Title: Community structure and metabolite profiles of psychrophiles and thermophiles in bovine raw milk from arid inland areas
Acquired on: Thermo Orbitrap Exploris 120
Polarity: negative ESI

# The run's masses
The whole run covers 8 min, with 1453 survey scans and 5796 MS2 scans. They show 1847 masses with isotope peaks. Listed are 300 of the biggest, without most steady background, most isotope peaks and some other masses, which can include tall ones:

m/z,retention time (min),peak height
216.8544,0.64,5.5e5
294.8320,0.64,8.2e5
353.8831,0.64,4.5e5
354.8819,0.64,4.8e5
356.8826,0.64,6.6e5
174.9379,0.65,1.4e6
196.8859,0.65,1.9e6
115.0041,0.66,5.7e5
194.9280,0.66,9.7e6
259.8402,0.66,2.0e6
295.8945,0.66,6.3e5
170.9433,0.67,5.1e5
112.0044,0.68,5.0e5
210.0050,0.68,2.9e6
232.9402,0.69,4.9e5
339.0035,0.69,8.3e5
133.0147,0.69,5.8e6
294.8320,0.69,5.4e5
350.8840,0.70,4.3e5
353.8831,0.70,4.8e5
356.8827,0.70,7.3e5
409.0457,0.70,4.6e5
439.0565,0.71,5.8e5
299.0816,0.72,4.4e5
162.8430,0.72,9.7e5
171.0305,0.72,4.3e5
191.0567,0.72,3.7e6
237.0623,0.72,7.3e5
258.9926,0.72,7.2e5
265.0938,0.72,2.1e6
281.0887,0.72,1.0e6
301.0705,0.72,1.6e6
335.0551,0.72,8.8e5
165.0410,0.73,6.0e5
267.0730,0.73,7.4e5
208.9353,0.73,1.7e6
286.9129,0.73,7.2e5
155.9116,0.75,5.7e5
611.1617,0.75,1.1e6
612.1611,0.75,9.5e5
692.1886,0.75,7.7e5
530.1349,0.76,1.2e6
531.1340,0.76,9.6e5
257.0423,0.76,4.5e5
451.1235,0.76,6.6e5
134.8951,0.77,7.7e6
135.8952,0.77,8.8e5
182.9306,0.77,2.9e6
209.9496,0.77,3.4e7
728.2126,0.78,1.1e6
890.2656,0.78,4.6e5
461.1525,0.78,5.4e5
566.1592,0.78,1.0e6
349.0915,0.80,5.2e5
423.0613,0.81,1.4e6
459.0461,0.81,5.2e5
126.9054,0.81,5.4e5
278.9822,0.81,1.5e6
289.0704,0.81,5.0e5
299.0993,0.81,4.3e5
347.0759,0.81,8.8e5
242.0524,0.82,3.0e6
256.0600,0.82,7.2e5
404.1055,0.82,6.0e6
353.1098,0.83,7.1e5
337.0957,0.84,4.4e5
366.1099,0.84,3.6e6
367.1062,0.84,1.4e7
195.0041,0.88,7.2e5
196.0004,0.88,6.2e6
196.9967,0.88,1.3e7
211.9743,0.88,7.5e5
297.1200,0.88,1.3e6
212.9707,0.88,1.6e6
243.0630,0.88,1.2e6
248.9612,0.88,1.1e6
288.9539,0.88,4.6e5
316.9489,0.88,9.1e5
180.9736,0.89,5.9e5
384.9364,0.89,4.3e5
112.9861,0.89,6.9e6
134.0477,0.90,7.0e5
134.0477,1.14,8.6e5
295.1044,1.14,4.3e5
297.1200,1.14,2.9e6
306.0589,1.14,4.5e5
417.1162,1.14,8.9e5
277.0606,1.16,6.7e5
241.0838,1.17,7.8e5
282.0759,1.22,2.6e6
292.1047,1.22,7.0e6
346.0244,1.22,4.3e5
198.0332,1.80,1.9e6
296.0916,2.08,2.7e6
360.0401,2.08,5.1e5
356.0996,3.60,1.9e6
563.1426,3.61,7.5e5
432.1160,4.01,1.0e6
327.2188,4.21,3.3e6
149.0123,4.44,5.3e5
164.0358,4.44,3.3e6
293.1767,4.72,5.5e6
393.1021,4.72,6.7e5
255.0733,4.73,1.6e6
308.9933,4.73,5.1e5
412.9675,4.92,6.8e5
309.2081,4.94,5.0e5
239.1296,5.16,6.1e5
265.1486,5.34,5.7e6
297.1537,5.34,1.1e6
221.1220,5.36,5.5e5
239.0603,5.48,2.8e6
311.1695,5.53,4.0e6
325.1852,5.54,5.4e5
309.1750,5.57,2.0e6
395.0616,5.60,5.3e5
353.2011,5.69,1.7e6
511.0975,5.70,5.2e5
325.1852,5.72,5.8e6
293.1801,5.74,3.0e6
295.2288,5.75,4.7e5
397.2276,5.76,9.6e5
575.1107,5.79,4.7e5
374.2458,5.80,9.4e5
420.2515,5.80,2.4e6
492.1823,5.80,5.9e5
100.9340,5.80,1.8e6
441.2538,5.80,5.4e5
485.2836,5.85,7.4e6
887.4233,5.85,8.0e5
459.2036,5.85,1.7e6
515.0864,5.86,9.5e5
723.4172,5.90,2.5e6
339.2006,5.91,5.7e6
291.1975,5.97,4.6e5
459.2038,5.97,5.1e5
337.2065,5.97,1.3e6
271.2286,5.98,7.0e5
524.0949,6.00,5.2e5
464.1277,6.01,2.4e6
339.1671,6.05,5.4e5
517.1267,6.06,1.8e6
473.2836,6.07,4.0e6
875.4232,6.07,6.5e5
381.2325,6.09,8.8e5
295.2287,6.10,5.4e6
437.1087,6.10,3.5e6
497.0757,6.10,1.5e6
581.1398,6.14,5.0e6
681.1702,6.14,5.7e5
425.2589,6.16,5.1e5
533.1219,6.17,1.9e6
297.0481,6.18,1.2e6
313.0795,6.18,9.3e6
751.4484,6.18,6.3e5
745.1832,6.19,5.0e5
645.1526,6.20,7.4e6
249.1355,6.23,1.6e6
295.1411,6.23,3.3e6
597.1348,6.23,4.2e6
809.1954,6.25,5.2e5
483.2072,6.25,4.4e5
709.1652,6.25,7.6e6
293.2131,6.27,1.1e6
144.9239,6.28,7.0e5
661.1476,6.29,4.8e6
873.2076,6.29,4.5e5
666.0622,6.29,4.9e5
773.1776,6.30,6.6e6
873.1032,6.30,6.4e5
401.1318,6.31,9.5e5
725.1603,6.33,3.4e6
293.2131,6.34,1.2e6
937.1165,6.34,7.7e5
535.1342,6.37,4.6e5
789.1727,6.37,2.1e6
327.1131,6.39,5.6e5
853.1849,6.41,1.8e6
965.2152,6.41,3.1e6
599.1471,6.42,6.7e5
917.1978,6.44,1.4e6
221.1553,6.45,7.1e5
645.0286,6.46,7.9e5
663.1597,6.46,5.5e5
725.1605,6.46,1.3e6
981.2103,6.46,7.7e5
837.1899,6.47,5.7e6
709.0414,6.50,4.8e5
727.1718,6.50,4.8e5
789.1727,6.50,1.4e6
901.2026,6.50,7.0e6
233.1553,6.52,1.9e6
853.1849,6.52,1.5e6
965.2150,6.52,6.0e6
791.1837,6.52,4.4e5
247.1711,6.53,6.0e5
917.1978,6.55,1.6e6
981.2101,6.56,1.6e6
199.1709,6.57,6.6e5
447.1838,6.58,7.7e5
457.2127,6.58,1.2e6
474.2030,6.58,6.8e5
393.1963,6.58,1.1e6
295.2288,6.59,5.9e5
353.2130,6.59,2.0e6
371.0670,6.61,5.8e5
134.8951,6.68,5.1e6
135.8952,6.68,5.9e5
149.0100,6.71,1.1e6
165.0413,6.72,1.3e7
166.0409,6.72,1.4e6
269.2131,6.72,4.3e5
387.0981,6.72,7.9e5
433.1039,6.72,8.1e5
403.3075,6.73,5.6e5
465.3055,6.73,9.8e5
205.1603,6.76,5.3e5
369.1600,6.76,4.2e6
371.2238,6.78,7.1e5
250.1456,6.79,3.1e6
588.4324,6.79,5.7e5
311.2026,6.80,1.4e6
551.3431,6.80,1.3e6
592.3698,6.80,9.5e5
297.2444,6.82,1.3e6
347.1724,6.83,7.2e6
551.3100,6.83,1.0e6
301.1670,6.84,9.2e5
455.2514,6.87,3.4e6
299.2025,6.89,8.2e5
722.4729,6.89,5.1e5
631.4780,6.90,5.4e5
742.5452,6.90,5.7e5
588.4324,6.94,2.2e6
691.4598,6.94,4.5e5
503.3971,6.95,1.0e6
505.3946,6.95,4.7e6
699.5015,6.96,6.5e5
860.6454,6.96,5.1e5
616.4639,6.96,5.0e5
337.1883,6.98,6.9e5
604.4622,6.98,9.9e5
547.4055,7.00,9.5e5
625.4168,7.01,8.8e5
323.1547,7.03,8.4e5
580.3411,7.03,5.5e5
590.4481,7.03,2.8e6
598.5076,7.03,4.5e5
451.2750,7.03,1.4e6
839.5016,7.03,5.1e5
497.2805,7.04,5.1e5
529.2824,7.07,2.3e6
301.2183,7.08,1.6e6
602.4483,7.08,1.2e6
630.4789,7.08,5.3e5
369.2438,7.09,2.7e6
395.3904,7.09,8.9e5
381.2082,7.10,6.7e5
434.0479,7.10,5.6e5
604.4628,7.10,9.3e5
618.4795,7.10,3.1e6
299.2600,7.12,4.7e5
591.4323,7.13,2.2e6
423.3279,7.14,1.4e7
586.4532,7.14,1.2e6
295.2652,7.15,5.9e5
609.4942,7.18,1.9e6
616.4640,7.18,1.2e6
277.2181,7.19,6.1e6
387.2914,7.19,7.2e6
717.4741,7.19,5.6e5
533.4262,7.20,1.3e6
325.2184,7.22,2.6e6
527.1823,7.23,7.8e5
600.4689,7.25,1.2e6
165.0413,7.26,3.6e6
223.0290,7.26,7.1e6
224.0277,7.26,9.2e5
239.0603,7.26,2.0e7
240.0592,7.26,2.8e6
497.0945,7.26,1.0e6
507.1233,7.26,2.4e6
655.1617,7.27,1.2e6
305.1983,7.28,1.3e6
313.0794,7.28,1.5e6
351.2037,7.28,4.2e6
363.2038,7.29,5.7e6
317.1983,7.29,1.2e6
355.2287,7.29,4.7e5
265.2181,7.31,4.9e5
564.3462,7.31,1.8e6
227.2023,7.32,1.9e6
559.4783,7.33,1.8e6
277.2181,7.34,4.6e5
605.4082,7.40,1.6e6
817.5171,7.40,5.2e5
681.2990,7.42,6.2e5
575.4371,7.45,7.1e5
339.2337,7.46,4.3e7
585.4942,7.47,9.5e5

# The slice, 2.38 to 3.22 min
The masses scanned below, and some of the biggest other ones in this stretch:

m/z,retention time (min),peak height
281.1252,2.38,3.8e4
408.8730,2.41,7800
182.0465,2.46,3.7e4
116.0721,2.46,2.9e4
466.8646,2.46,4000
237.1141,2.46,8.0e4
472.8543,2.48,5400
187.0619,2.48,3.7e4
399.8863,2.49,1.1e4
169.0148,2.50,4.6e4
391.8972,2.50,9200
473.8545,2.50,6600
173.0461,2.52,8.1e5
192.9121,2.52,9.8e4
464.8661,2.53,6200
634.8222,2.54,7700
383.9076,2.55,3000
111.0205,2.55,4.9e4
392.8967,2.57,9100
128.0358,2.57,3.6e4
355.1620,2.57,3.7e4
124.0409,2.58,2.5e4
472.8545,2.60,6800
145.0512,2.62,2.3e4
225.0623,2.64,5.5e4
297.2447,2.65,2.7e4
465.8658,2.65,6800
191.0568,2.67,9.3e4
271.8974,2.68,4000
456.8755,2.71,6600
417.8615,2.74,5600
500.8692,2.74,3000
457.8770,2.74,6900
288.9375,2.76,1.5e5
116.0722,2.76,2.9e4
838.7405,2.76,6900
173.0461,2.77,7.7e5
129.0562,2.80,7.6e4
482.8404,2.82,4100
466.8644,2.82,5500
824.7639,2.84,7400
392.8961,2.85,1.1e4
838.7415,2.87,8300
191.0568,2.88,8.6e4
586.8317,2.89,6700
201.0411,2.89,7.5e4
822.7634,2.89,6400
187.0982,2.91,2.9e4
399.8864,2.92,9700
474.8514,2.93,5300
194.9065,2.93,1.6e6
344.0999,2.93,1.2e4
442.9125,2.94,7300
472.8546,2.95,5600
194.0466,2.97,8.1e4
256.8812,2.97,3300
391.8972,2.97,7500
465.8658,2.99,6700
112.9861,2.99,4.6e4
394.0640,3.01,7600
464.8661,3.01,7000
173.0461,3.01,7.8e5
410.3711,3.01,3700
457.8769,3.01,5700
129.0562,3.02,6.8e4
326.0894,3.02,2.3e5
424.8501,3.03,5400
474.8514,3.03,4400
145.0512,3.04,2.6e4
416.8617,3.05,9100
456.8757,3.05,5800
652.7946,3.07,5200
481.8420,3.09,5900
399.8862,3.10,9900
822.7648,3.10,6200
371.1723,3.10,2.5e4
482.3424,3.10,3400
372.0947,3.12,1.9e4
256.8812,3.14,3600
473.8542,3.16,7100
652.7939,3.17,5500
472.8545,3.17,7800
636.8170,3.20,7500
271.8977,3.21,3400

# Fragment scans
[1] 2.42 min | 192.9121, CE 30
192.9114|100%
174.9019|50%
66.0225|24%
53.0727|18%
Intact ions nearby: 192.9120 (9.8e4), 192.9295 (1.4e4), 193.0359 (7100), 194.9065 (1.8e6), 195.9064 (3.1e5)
Reads as inorganic or metal-containing ion. A better scan would help confirm this. (p = 0.78)

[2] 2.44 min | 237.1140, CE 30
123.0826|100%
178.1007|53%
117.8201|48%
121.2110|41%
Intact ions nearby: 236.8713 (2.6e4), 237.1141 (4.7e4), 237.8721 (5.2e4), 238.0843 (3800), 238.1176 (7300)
C13H17O4-; most likely C13H18O4 as [M-H]-. No structure assigned. A better scan would help confirm this. (p = 0.92) The spectrum may be mixed.
Assigned peaks:
  m/z 178.1007 C11H14O2-•
  m/z 123.0826 C8H11O-

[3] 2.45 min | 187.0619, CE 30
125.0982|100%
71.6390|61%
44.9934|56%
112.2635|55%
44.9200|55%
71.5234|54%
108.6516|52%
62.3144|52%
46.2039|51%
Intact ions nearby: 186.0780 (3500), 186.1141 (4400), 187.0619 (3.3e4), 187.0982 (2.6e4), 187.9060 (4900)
The ion is C8H11O5-. A better scan would help confirm this. Some main peaks are unassigned, so the spectrum may be mixed.

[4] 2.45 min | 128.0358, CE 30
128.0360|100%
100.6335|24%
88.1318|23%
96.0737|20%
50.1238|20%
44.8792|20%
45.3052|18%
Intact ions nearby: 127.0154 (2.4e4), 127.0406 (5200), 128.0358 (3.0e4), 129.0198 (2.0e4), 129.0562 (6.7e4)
The ion is C5H6NO3-. A better scan would help confirm this. Some main peaks are unassigned, so the spectrum may be mixed.

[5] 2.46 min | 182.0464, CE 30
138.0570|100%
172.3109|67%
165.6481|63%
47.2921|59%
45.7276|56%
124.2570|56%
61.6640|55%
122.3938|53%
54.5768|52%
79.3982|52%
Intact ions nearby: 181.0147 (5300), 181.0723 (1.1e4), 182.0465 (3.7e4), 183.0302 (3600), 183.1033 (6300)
The ion is C8H8NO4-. A better scan would help confirm this. Some main peaks are unassigned, so the spectrum may be mixed.

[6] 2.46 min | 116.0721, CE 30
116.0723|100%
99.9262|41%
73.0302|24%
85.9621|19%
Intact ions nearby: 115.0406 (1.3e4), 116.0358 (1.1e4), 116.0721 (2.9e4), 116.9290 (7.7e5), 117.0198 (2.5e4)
C5H10NO2-; most likely C5H11NO2 as [M-H]-. No structure assigned.

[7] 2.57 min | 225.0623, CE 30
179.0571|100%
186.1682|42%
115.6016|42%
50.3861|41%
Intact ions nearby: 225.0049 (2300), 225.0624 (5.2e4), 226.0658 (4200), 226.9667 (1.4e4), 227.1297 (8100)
The ion is C7H13O8-. A better scan would help confirm this. Some main peaks are unassigned, so the spectrum may be mixed.

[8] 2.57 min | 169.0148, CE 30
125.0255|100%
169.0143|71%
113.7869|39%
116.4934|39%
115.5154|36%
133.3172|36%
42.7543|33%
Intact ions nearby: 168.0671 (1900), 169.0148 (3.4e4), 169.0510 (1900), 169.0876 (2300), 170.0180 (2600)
The ion is C7H5O5-. A better scan would help confirm this. Some main peaks are unassigned, so the spectrum may be mixed.

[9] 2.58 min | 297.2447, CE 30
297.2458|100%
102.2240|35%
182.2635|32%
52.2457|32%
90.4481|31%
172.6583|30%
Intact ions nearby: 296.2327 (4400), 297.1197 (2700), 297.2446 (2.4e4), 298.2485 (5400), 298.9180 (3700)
Best ion formula, uncertain: C18H33O3-. A better scan would help confirm this. Some main peaks are unassigned, so the spectrum may be mixed.

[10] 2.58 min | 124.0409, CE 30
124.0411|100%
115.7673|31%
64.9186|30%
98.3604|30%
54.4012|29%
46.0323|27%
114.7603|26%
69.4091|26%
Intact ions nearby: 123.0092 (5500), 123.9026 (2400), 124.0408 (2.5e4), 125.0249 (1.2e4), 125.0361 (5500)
The ion is C6H6NO2-. A better scan would help confirm this. Some main peaks are unassigned, so the spectrum may be mixed.

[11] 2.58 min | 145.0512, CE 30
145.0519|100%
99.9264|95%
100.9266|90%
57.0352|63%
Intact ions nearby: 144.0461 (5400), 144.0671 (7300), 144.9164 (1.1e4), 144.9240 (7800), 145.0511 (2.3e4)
The ion is C6H9O4-. Some main peaks are unassigned, so the spectrum may be mixed. The spectrum may be mixed.

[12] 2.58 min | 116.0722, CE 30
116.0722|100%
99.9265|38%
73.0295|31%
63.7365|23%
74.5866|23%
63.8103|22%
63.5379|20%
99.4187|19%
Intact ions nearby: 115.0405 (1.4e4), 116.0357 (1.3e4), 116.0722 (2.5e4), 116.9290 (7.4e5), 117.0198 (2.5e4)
The ion is C5H10NO2-. A better scan would help confirm this. Some main peaks are unassigned, so the spectrum may be mixed.

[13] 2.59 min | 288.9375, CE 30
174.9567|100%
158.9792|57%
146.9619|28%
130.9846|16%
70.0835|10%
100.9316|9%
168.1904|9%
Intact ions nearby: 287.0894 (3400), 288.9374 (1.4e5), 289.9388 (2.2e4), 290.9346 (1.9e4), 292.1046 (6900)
Reads as inorganic or metal-containing ion. (p = 0.80)

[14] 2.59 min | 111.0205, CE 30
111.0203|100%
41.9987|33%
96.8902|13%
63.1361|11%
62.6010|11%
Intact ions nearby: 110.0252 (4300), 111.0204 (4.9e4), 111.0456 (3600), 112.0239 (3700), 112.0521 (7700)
The ion is C4H3N2O2-. A better scan would help confirm this.

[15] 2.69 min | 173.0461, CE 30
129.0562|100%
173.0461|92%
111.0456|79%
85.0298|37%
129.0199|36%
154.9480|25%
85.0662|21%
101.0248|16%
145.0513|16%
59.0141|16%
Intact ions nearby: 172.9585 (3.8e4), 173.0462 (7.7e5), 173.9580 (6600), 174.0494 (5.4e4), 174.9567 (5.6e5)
The ion is C7H9O5-. (p = 1.00).
Assigned peaks:
  m/z 173.0461 C7H9O5- (precursor)
  m/z 145.0513 C6H9O4-
  m/z 129.0562 C6H9O3-
  m/z 129.0199 C5H5O4-
  m/z 111.0456 C6H7O2-
  m/z 101.0248 C4H5O3-
  m/z 85.0662 C5H9O-
  m/z 85.0298 C4H5O2-
  m/z 59.0141 C2H3O2-

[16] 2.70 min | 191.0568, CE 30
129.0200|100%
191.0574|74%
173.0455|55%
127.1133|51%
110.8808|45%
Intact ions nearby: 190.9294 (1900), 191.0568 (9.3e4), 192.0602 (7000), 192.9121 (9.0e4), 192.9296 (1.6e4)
The ion is C7H11O6-. (p = 1.00).
Assigned peaks:
  m/z 191.0574 C7H11O6- (precursor)
  m/z 173.0455 C7H9O5-
  m/z 129.0200 C5H5O4-

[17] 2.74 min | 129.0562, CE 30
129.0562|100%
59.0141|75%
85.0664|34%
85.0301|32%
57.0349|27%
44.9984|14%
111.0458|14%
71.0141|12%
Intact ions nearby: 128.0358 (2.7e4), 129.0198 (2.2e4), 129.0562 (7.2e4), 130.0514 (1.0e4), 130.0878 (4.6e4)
The ion is C6H9O3-. (p = 1.00).
Assigned peaks:
  m/z 129.0562 C6H9O3- (precursor)
  m/z 111.0458 C6H7O2-
  m/z 85.0664 C5H9O-
  m/z 85.0301 C4H5O2-
  m/z 71.0141 C3H3O2-
  m/z 59.0141 C2H3O2-
  m/z 57.0349 C3H5O-
  m/z 44.9984 CHO2-

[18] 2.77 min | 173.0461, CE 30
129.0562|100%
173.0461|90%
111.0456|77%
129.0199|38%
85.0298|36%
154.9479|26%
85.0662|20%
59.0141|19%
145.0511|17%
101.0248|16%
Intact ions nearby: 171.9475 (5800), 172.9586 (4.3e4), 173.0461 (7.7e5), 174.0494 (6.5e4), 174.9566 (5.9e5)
The ion is C7H9O5-. (p = 1.00).
Assigned peaks:
  m/z 173.0461 C7H9O5- (precursor)
  m/z 145.0511 C6H9O4-
  m/z 129.0562 C6H9O3-
  m/z 129.0199 C5H5O4-
  m/z 111.0456 C6H7O2-
  m/z 101.0248 C4H5O3-
  m/z 85.0662 C5H9O-
  m/z 85.0298 C4H5O2-
  m/z 59.0141 C2H3O2-

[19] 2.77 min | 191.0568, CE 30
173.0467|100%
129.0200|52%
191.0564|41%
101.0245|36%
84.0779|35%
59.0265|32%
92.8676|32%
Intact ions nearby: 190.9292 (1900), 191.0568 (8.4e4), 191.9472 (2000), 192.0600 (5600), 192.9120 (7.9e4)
The ion is C7H11O6-. (p = 1.00).
Assigned peaks:
  m/z 191.0564 C7H11O6- (precursor)
  m/z 173.0467 C7H9O5-
  m/z 129.0200 C5H5O4-
  m/z 101.0245 C4H5O3-

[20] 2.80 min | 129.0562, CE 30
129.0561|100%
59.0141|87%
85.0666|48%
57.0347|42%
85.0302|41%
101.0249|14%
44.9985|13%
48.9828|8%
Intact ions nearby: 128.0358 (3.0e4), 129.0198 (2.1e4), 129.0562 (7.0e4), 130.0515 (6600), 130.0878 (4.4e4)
The ion is C6H9O3-. (p = 1.00).
Assigned peaks:
  m/z 129.0561 C6H9O3- (precursor)
  m/z 101.0249 C4H5O3-
  m/z 85.0666 C5H9O-
  m/z 85.0302 C4H5O2-
  m/z 59.0141 C2H3O2-
  m/z 57.0347 C3H5O-
  m/z 44.9985 CHO2-

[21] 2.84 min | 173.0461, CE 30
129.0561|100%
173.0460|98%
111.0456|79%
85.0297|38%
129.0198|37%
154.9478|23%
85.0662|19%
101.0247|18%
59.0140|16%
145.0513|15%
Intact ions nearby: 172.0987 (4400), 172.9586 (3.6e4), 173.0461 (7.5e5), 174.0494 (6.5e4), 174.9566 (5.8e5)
The ion is C7H9O5-. (p = 1.00).
Assigned peaks:
  m/z 173.0460 C7H9O5- (precursor)
  m/z 145.0513 C6H9O4-
  m/z 129.0561 C6H9O3-
  m/z 129.0198 C5H5O4-
  m/z 111.0456 C6H7O2-
  m/z 101.0247 C4H5O3-
  m/z 85.0662 C5H9O-
  m/z 85.0297 C4H5O2-
  m/z 59.0140 C2H3O2-

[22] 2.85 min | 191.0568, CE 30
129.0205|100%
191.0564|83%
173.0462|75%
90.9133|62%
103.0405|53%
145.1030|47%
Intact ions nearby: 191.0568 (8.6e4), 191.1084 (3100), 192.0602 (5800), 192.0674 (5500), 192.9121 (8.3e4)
The ion is C7H11O6-. (p = 0.99).
Assigned peaks:
  m/z 191.0564 C7H11O6- (precursor)
  m/z 173.0462 C7H9O5-
  m/z 129.0205 C5H5O4-
  m/z 103.0405 C4H7O3-

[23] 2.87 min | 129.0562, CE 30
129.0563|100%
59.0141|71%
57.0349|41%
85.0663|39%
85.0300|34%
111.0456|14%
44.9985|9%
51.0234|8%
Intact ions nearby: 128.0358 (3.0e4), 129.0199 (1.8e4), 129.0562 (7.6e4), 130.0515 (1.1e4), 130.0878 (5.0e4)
The ion is C6H9O3-. (p = 1.00).
Assigned peaks:
  m/z 129.0563 C6H9O3- (precursor)
  m/z 111.0456 C6H7O2-
  m/z 85.0663 C5H9O-
  m/z 85.0300 C4H5O2-
  m/z 59.0141 C2H3O2-
  m/z 57.0349 C3H5O-
  m/z 51.0234 C4H3-
  m/z 44.9985 CHO2-

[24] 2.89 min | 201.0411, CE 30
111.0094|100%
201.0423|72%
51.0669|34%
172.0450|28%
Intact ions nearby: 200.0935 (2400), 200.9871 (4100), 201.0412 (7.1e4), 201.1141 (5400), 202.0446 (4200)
The ion is C8H9O6-. (p = 0.97).
Ranked candidates for C8H10O6 [M-H]-:
  6,9-dihydroxy-2,3,6,9-tetrahydro-1,4-dioxecine-5,10-dione, O=C1OCCOC(=O)C(O)C=CC1O, p=0.14
  2-[2-(2-ethoxy-2-oxoethyl)-3-oxooxiran-2-yl]acetic acid, CCOC(=O)CC1(CC(=O)O)OC1=O, p=0.05
  Ethyl aconitate, CCOC(=O)C=C(CC(=O)O)C(=O)O, p=0.05
  other, p=0.76
Assigned peaks:
  m/z 201.0423 C8H9O6- (precursor)
  m/z 111.0094 C5H3O3-

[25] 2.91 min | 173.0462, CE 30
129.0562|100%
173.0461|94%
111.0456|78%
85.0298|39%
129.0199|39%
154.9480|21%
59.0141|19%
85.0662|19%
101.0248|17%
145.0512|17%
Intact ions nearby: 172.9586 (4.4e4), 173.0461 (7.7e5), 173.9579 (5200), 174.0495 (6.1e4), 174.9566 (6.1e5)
The ion is C7H9O5-. (p = 1.00).
Assigned peaks:
  m/z 173.0461 C7H9O5- (precursor)
  m/z 145.0512 C6H9O4-
  m/z 129.0562 C6H9O3-
  m/z 129.0199 C5H5O4-
  m/z 111.0456 C6H7O2-
  m/z 101.0248 C4H5O3-
  m/z 85.0662 C5H9O-
  m/z 85.0298 C4H5O2-
  m/z 59.0141 C2H3O2-

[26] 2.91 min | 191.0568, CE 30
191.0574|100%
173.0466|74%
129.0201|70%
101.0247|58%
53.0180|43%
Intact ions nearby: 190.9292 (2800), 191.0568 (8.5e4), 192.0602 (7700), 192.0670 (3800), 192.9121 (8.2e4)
The ion is C7H11O6-. (p = 1.00).
Assigned peaks:
  m/z 191.0574 C7H11O6- (precursor)
  m/z 173.0466 C7H9O5-
  m/z 129.0201 C5H5O4-
  m/z 101.0247 C4H5O3-

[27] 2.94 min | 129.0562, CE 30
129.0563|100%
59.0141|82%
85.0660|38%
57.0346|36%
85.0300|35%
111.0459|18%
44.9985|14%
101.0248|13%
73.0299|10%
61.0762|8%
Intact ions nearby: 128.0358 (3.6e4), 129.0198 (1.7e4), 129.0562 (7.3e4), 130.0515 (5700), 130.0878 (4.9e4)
The ion is C6H9O3-. (p = 1.00).
Assigned peaks:
  m/z 129.0563 C6H9O3- (precursor)
  m/z 111.0459 C6H7O2-
  m/z 101.0248 C4H5O3-
  m/z 85.0660 C5H9O-
  m/z 85.0300 C4H5O2-
  m/z 73.0299 C3H5O2-
  m/z 59.0141 C2H3O2-
  m/z 57.0346 C3H5O-
  m/z 44.9985 CHO2-

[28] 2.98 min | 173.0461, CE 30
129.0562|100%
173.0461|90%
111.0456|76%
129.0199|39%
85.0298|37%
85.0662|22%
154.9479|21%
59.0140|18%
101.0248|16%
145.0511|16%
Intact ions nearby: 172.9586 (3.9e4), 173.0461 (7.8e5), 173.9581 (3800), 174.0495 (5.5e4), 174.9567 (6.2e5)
The ion is C7H9O5-. (p = 1.00).
Assigned peaks:
  m/z 173.0461 C7H9O5- (precursor)
  m/z 145.0511 C6H9O4-
  m/z 129.0562 C6H9O3-
  m/z 129.0199 C5H5O4-
  m/z 111.0456 C6H7O2-
  m/z 101.0248 C4H5O3-
  m/z 85.0662 C5H9O-
  m/z 85.0298 C4H5O2-
  m/z 59.0140 C2H3O2-

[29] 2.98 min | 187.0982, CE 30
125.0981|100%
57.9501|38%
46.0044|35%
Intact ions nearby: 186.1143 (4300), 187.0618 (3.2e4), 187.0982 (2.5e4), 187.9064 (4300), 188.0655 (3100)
C9H15O4-; most likely C9H16O4 as [M-H]-. No structure assigned. (p = 0.93).
Ranked candidates for C9H16O4 [M-H]-:
  Azelaic acid, O=C(O)CCCCCCCC(=O)O, p=0.41
  other, p=0.59
Assigned peaks:
  m/z 125.0981 C8H13O-

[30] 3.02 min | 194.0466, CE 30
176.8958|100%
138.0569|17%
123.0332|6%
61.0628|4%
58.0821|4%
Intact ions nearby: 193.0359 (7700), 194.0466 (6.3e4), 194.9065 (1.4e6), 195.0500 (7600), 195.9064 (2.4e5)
Best ion formula, uncertain: C9H8NO4-. A better scan would help confirm this. Some main peaks are unassigned, so the spectrum may be mixed.

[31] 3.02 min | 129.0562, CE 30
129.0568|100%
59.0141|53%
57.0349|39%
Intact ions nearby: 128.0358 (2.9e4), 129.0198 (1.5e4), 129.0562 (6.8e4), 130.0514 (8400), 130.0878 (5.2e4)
The ion is C6H9O3-. (p = 0.98).
Assigned peaks:
  m/z 129.0568 C6H9O3- (precursor)
  m/z 59.0141 C2H3O2-
  m/z 57.0349 C3H5O-

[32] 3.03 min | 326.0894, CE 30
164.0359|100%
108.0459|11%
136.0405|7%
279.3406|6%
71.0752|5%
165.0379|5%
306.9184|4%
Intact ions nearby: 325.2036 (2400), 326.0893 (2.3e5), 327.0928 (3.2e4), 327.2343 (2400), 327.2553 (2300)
HBOA + O-Hex, O=C1Nc2ccccc2OC1OC1OC(CO)C(O)C(O)C1O or a close isomer (C14H17NO8, [M-H]-). (p = 1.00). Likely class: Organooxygen compounds.
Assigned peaks:
  m/z 164.0359 C8H6NO3-
  m/z 136.0405 C7H6NO2-
  m/z 108.0459 C6H6NO-

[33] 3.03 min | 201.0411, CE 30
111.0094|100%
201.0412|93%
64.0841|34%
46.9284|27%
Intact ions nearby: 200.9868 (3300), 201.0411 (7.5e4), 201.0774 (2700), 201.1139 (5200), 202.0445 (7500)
The ion is C8H9O6-. (p = 0.95).
Ranked candidates for C8H10O6 [M-H]-:
  6,9-dihydroxy-2,3,6,9-tetrahydro-1,4-dioxecine-5,10-dione, O=C1OCCOC(=O)C(O)C=CC1O, p=0.26
  2-[2-(2-ethoxy-2-oxoethyl)-3-oxooxiran-2-yl]acetic acid, CCOC(=O)CC1(CC(=O)O)OC1=O, p=0.06
  Ethyl aconitate, CCOC(=O)C=C(CC(=O)O)C(=O)O, p=0.06
  other, p=0.62
Assigned peaks:
  m/z 201.0412 C8H9O6- (precursor)
  m/z 111.0094 C5H3O3-

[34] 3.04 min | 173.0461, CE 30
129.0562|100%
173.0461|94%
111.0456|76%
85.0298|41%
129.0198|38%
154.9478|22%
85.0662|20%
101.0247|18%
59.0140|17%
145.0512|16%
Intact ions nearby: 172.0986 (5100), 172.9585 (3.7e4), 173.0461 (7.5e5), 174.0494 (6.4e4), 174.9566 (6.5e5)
The ion is C7H9O5-. (p = 1.00).
Assigned peaks:
  m/z 173.0461 C7H9O5- (precursor)
  m/z 145.0512 C6H9O4-
  m/z 129.0562 C6H9O3-
  m/z 129.0198 C5H5O4-
  m/z 111.0456 C6H7O2-
  m/z 101.0247 C4H5O3-
  m/z 85.0662 C5H9O-
  m/z 85.0298 C4H5O2-
  m/z 59.0140 C2H3O2-

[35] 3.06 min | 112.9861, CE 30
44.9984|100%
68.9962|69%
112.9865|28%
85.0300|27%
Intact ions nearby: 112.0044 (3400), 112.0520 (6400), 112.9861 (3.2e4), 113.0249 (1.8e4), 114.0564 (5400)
The ion is C2F3O2-.

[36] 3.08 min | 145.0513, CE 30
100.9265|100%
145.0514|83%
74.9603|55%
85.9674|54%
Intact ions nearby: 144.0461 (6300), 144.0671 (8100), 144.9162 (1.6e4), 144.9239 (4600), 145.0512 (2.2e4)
Best ion formula, uncertain: C6H9O4-. Some main peaks are unassigned, so the spectrum may be mixed. The spectrum may be mixed.

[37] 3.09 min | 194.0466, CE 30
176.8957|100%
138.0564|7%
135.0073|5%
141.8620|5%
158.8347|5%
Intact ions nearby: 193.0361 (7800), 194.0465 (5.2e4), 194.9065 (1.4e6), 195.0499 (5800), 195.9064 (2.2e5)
Best ion formula, uncertain: C9H8NO4-. Some main peaks are unassigned, so the spectrum may be mixed.

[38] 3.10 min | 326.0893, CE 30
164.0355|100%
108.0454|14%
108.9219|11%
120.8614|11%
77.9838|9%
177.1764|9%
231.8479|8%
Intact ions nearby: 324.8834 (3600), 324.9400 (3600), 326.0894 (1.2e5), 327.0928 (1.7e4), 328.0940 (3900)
[M-H]- of C14H17NO8; a weak lead is HBOA + O-Hex, O=C1Nc2ccccc2OC1OC1OC(CO)C(O)C(O)C1O or something close to it. (p = 0.57).
Assigned peaks:
  m/z 164.0355 C8H6NO3-
  m/z 108.0454 C6H6NO-

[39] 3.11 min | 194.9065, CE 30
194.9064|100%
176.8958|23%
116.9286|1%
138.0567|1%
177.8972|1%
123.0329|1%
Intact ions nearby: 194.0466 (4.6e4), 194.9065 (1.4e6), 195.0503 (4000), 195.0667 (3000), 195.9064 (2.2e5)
Reads as inorganic or metal-containing ion. (p = 0.80)

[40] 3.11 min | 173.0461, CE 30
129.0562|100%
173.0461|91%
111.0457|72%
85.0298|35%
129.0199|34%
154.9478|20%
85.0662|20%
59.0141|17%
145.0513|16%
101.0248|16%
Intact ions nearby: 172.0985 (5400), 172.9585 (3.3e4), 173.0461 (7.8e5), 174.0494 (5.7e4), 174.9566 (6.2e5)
The ion is C7H9O5-. (p = 1.00).
Assigned peaks:
  m/z 173.0461 C7H9O5- (precursor)
  m/z 145.0513 C6H9O4-
  m/z 129.0562 C6H9O3-
  m/z 129.0199 C5H5O4-
  m/z 111.0457 C6H7O2-
  m/z 101.0248 C4H5O3-
  m/z 85.0662 C5H9O-
  m/z 85.0298 C4H5O2-
  m/z 59.0141 C2H3O2-

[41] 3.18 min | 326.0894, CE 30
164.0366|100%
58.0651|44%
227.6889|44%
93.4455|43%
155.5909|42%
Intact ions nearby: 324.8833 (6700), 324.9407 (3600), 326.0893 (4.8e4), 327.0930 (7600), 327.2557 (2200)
Best ion formula, uncertain: C14H16NO8-. A better scan would help confirm this.

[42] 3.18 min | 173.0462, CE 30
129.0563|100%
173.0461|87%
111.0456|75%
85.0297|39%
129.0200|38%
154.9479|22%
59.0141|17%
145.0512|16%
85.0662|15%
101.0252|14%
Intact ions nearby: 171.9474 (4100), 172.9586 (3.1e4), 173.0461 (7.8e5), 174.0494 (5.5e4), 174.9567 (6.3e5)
The ion is C7H9O5-. (p = 1.00).
Assigned peaks:
  m/z 173.0461 C7H9O5- (precursor)
  m/z 145.0512 C6H9O4-
  m/z 129.0563 C6H9O3-
  m/z 129.0200 C5H5O4-
  m/z 111.0456 C6H7O2-
  m/z 101.0252 C4H5O3-
  m/z 85.0662 C5H9O-
  m/z 85.0297 C4H5O2-
  m/z 59.0141 C2H3O2-

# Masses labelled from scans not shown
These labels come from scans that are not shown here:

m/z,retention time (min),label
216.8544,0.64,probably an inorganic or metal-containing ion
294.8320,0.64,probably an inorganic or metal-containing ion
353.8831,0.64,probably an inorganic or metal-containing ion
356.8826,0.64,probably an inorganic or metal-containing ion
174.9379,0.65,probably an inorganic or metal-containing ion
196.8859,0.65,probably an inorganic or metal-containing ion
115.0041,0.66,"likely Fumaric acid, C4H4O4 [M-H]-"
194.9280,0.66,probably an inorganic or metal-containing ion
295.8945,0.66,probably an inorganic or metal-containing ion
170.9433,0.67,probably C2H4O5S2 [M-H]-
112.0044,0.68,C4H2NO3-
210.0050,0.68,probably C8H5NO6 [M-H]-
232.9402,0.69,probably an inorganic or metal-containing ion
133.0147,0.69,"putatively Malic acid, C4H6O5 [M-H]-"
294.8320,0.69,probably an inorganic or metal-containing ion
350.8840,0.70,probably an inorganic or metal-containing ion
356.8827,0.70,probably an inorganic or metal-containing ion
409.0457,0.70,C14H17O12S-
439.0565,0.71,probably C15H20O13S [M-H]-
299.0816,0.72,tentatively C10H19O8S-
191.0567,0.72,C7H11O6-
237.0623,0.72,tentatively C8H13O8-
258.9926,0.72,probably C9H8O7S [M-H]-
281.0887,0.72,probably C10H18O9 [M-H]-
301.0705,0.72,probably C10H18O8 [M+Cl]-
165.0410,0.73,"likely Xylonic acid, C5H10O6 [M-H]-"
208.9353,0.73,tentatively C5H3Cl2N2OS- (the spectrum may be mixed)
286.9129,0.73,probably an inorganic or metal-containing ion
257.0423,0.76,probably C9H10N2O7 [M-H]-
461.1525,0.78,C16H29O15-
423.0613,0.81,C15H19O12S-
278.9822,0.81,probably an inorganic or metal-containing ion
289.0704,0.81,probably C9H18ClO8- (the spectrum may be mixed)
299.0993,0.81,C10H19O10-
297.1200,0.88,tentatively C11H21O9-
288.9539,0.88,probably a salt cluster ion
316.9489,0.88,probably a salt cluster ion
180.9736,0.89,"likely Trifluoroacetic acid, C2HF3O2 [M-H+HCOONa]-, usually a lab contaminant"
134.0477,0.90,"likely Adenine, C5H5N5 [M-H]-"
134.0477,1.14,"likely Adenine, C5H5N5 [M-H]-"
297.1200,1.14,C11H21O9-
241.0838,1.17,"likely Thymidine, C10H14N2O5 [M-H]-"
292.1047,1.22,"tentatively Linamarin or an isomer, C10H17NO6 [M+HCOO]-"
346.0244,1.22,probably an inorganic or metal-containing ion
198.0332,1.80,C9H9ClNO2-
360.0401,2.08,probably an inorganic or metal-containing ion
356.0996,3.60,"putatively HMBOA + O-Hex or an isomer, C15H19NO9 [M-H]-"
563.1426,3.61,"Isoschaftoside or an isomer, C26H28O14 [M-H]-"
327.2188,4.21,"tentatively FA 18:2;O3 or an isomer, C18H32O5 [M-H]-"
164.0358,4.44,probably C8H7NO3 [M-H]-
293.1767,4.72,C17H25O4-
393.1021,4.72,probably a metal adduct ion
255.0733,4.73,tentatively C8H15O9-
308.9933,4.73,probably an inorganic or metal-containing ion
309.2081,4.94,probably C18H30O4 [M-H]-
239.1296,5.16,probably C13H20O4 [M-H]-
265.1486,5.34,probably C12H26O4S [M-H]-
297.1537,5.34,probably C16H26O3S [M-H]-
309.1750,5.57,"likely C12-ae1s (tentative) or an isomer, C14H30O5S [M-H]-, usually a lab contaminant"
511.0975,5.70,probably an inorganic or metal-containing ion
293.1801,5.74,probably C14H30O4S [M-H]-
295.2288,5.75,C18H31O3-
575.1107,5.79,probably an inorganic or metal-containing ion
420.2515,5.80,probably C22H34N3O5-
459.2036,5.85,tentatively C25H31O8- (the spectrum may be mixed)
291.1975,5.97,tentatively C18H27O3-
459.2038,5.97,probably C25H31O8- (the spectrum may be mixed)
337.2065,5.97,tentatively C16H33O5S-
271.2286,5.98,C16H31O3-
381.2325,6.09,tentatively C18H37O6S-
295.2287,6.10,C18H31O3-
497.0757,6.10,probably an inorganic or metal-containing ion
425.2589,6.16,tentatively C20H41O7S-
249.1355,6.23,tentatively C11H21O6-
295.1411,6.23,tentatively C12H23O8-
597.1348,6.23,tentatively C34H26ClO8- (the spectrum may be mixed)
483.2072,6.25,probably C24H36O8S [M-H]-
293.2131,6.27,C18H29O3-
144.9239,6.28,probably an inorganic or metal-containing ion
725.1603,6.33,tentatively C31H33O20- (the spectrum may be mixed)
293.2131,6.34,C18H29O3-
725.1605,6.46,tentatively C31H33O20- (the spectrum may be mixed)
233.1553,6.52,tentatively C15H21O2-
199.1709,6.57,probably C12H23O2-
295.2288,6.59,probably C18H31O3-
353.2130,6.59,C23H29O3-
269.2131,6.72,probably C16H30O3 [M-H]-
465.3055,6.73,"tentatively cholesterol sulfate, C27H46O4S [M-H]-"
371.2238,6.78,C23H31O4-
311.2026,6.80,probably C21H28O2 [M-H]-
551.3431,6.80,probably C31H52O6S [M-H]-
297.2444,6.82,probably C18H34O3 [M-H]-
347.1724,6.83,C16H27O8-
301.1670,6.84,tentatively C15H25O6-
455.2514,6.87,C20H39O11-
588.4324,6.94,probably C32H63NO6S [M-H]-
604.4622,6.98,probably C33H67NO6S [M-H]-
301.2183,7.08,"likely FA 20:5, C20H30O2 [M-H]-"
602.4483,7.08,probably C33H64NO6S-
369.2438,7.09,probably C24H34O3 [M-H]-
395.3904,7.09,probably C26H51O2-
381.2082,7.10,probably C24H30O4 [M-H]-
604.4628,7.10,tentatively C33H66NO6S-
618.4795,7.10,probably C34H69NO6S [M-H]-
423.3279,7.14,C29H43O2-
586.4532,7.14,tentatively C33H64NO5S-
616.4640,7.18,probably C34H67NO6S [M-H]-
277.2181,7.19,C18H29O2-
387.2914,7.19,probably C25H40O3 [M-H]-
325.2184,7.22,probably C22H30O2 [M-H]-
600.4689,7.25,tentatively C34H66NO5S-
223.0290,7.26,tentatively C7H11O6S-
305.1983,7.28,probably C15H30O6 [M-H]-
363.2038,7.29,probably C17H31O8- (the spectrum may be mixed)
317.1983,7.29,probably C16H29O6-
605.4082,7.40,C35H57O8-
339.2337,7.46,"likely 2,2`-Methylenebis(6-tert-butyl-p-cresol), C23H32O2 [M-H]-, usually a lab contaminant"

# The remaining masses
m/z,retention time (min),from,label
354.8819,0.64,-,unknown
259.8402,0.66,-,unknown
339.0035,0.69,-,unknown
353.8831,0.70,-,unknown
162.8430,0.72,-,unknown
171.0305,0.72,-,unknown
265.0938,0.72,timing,probably [M-H]- of the molecule that gives 301.0705 (C10H18O8)
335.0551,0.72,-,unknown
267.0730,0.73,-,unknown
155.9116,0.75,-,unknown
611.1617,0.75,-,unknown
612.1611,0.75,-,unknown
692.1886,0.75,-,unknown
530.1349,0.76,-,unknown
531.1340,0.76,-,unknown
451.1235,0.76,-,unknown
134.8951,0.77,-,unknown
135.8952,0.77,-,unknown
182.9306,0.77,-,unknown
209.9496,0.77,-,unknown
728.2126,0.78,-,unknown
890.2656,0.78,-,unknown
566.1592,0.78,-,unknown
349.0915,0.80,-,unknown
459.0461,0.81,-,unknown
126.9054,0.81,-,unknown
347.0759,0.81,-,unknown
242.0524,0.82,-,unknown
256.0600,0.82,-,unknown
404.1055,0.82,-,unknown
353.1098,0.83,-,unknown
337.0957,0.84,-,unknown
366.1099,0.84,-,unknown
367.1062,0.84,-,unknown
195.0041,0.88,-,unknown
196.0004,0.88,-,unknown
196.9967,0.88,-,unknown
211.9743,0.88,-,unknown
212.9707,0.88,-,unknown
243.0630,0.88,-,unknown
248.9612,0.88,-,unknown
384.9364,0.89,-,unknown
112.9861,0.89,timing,"probably [M-H]- of the molecule that gives 180.9736 (likely Trifluoroacetic acid), usually a lab contaminant"
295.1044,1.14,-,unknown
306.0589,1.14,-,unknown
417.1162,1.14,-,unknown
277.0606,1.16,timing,probably [M+Cl]- of the molecule that gives 241.0838 (likely Thymidine)
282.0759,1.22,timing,probably [M+Cl]- of the molecule that gives 292.1047 (tentatively Linamarin or an isomer)
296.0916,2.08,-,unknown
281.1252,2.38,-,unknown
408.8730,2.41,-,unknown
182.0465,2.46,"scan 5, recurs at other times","probably C8H8NO4- (the spectrum may be mixed) (perhaps background, or a peak's tail)"
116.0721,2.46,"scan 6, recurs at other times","probably C5H11NO2 [M-H]- (perhaps background, or a peak's tail)"
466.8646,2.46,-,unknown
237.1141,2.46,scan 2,probably C13H18O4 [M-H]- (the spectrum may be mixed)
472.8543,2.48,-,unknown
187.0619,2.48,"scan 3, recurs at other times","probably C8H11O5- (the spectrum may be mixed) (perhaps background, or a peak's tail)"
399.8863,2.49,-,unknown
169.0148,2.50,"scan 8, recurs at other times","probably C7H5O5- (the spectrum may be mixed) (perhaps background, or a peak's tail)"
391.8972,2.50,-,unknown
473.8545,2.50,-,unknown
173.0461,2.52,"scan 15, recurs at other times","C7H9O5- (perhaps background, or a peak's tail)"
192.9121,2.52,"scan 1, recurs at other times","probably an inorganic or metal-containing ion (perhaps background, or a peak's tail)"
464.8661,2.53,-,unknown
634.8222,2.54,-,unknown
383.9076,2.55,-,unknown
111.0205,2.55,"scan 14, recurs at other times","probably C4H3N2O2- (perhaps background, or a peak's tail)"
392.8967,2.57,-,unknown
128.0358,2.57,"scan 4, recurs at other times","probably C5H6NO3- (the spectrum may be mixed) (perhaps background, or a peak's tail)"
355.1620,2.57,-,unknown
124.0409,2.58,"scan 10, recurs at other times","probably C6H6NO2- (the spectrum may be mixed) (perhaps background, or a peak's tail)"
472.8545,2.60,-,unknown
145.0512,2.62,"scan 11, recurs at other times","probably C6H9O4- (the spectrum may be mixed) (perhaps background, or a peak's tail)"
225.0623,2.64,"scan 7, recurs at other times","probably C7H13O8- (the spectrum may be mixed) (perhaps background, or a peak's tail)"
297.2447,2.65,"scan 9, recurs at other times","tentatively C18H33O3- (the spectrum may be mixed) (perhaps background, or a peak's tail)"
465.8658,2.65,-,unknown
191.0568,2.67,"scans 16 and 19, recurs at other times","C7H11O6- (perhaps background, or a peak's tail)"
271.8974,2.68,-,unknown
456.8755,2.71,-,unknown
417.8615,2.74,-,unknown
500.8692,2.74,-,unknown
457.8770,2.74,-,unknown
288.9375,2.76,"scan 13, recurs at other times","probably an inorganic or metal-containing ion (perhaps background, or a peak's tail)"
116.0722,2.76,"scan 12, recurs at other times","probably C5H10NO2- (the spectrum may be mixed) (perhaps background, or a peak's tail)"
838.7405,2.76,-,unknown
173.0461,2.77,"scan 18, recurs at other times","C7H9O5- (perhaps background, or a peak's tail)"
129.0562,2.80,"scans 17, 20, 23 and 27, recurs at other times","C6H9O3- (perhaps background, or a peak's tail)"
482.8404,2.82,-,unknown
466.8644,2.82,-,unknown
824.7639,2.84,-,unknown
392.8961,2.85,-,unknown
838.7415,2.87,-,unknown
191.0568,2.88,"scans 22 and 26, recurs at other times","C7H11O6- (perhaps background, or a peak's tail)"
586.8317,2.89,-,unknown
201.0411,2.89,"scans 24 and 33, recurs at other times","C8H9O6- (perhaps background, or a peak's tail)"
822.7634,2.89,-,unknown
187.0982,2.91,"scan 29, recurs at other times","probably C9H16O4 [M-H]- (perhaps background, or a peak's tail)"
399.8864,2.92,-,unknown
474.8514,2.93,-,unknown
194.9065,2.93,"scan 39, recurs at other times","probably an inorganic or metal-containing ion (perhaps background, or a peak's tail)"
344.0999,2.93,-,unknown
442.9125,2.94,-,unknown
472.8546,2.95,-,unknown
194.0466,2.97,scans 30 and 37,tentatively C9H8NO4- (the spectrum may be mixed)
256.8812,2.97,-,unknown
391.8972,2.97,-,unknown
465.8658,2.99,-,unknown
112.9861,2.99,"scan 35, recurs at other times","probably C2F3O2- (perhaps background, or a peak's tail)"
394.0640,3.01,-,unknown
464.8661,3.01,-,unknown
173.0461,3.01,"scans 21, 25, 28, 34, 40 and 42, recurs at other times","C7H9O5- (perhaps background, or a peak's tail)"
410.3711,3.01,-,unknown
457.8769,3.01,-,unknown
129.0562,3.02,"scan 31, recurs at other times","C6H9O3- (perhaps background, or a peak's tail)"
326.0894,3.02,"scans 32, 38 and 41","HBOA + O-Hex or an isomer, C14H17NO8 [M-H]-"
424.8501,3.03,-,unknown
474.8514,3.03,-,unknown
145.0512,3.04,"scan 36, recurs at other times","tentatively C6H9O4- (the spectrum may be mixed) (perhaps background, or a peak's tail)"
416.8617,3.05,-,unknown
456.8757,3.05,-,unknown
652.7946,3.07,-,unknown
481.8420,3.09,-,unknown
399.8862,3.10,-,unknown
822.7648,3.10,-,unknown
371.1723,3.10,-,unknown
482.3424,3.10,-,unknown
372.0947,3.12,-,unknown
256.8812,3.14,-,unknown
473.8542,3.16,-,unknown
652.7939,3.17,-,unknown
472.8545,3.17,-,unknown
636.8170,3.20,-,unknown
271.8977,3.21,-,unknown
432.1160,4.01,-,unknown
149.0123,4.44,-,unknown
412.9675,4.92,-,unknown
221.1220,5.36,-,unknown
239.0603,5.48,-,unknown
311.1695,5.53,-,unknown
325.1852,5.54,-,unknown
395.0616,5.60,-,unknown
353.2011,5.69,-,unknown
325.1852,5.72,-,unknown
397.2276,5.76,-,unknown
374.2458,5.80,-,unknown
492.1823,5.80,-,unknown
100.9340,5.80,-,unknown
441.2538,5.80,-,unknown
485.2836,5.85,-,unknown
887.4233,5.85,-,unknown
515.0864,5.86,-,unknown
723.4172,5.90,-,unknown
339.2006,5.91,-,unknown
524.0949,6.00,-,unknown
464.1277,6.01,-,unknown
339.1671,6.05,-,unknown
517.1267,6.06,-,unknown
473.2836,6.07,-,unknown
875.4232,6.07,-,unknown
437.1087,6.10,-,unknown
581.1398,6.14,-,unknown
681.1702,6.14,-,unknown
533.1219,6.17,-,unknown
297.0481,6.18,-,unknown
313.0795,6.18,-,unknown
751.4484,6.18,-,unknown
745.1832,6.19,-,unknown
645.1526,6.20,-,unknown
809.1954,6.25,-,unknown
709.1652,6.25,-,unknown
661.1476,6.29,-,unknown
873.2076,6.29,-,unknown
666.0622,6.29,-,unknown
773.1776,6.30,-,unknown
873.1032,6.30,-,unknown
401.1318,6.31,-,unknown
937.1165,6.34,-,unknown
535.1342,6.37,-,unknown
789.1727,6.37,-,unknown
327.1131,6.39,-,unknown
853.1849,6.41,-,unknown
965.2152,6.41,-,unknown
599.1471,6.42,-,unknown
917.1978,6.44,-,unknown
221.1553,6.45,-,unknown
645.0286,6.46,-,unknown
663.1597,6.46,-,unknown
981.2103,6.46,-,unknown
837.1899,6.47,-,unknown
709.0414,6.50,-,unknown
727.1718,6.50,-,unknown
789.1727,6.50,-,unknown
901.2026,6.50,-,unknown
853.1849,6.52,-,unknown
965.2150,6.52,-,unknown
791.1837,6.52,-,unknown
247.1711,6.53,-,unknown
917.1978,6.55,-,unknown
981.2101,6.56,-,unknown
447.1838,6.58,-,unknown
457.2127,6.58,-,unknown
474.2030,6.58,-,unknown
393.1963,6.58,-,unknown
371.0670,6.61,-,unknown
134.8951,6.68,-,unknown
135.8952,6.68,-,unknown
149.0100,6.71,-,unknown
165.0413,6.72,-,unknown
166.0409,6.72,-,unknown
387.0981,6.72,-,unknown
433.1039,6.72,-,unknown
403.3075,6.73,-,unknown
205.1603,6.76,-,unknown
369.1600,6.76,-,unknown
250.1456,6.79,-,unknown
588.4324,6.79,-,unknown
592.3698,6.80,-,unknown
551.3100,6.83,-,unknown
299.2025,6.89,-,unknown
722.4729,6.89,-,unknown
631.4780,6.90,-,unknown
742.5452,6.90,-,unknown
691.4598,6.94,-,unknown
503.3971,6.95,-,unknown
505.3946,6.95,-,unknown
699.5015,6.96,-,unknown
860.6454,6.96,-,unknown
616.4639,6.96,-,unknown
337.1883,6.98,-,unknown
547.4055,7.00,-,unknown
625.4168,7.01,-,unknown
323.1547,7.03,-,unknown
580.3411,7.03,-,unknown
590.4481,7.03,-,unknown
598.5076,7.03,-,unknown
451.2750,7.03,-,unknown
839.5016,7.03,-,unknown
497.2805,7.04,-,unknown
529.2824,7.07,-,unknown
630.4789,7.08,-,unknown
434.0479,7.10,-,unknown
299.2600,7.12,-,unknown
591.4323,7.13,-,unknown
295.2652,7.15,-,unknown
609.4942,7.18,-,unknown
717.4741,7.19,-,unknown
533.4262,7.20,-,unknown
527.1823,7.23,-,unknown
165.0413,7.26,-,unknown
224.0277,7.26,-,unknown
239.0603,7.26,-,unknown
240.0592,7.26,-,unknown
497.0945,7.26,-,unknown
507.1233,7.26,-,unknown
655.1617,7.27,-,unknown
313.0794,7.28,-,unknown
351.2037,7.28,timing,probably [M+HCOO]- of the molecule that gives 305.1983 (C15H30O6)
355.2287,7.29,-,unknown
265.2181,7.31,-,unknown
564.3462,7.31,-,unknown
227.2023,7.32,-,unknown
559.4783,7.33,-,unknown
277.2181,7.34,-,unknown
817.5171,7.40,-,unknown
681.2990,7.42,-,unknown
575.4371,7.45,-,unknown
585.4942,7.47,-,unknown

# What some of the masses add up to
- At 0.72 min, 2 masses probably come from one molecule, C10H18O8: 301.0705 [M+Cl]- and 265.0938 [M-H]-.
- At 0.89 min, 2 masses probably come from one molecule, likely Trifluoroacetic acid (C2HF3O2), usually a lab contaminant: 180.9736 [M-H+HCOONa]- and 112.9861 [M-H]-.
- At 1.17 min, 2 masses probably come from one molecule, likely Thymidine (C10H14N2O5): 241.0838 [M-H]- and 277.0606 [M+Cl]-.
- At 1.22 min, 2 masses probably come from one molecule, tentatively Linamarin or an isomer (C10H17NO6): 292.1047 [M+HCOO]- and 282.0759 [M+Cl]-.
- At 7.28 min, 2 masses probably come from one molecule, C15H30O6: 305.1983 [M-H]- and 351.2037 [M+HCOO]-.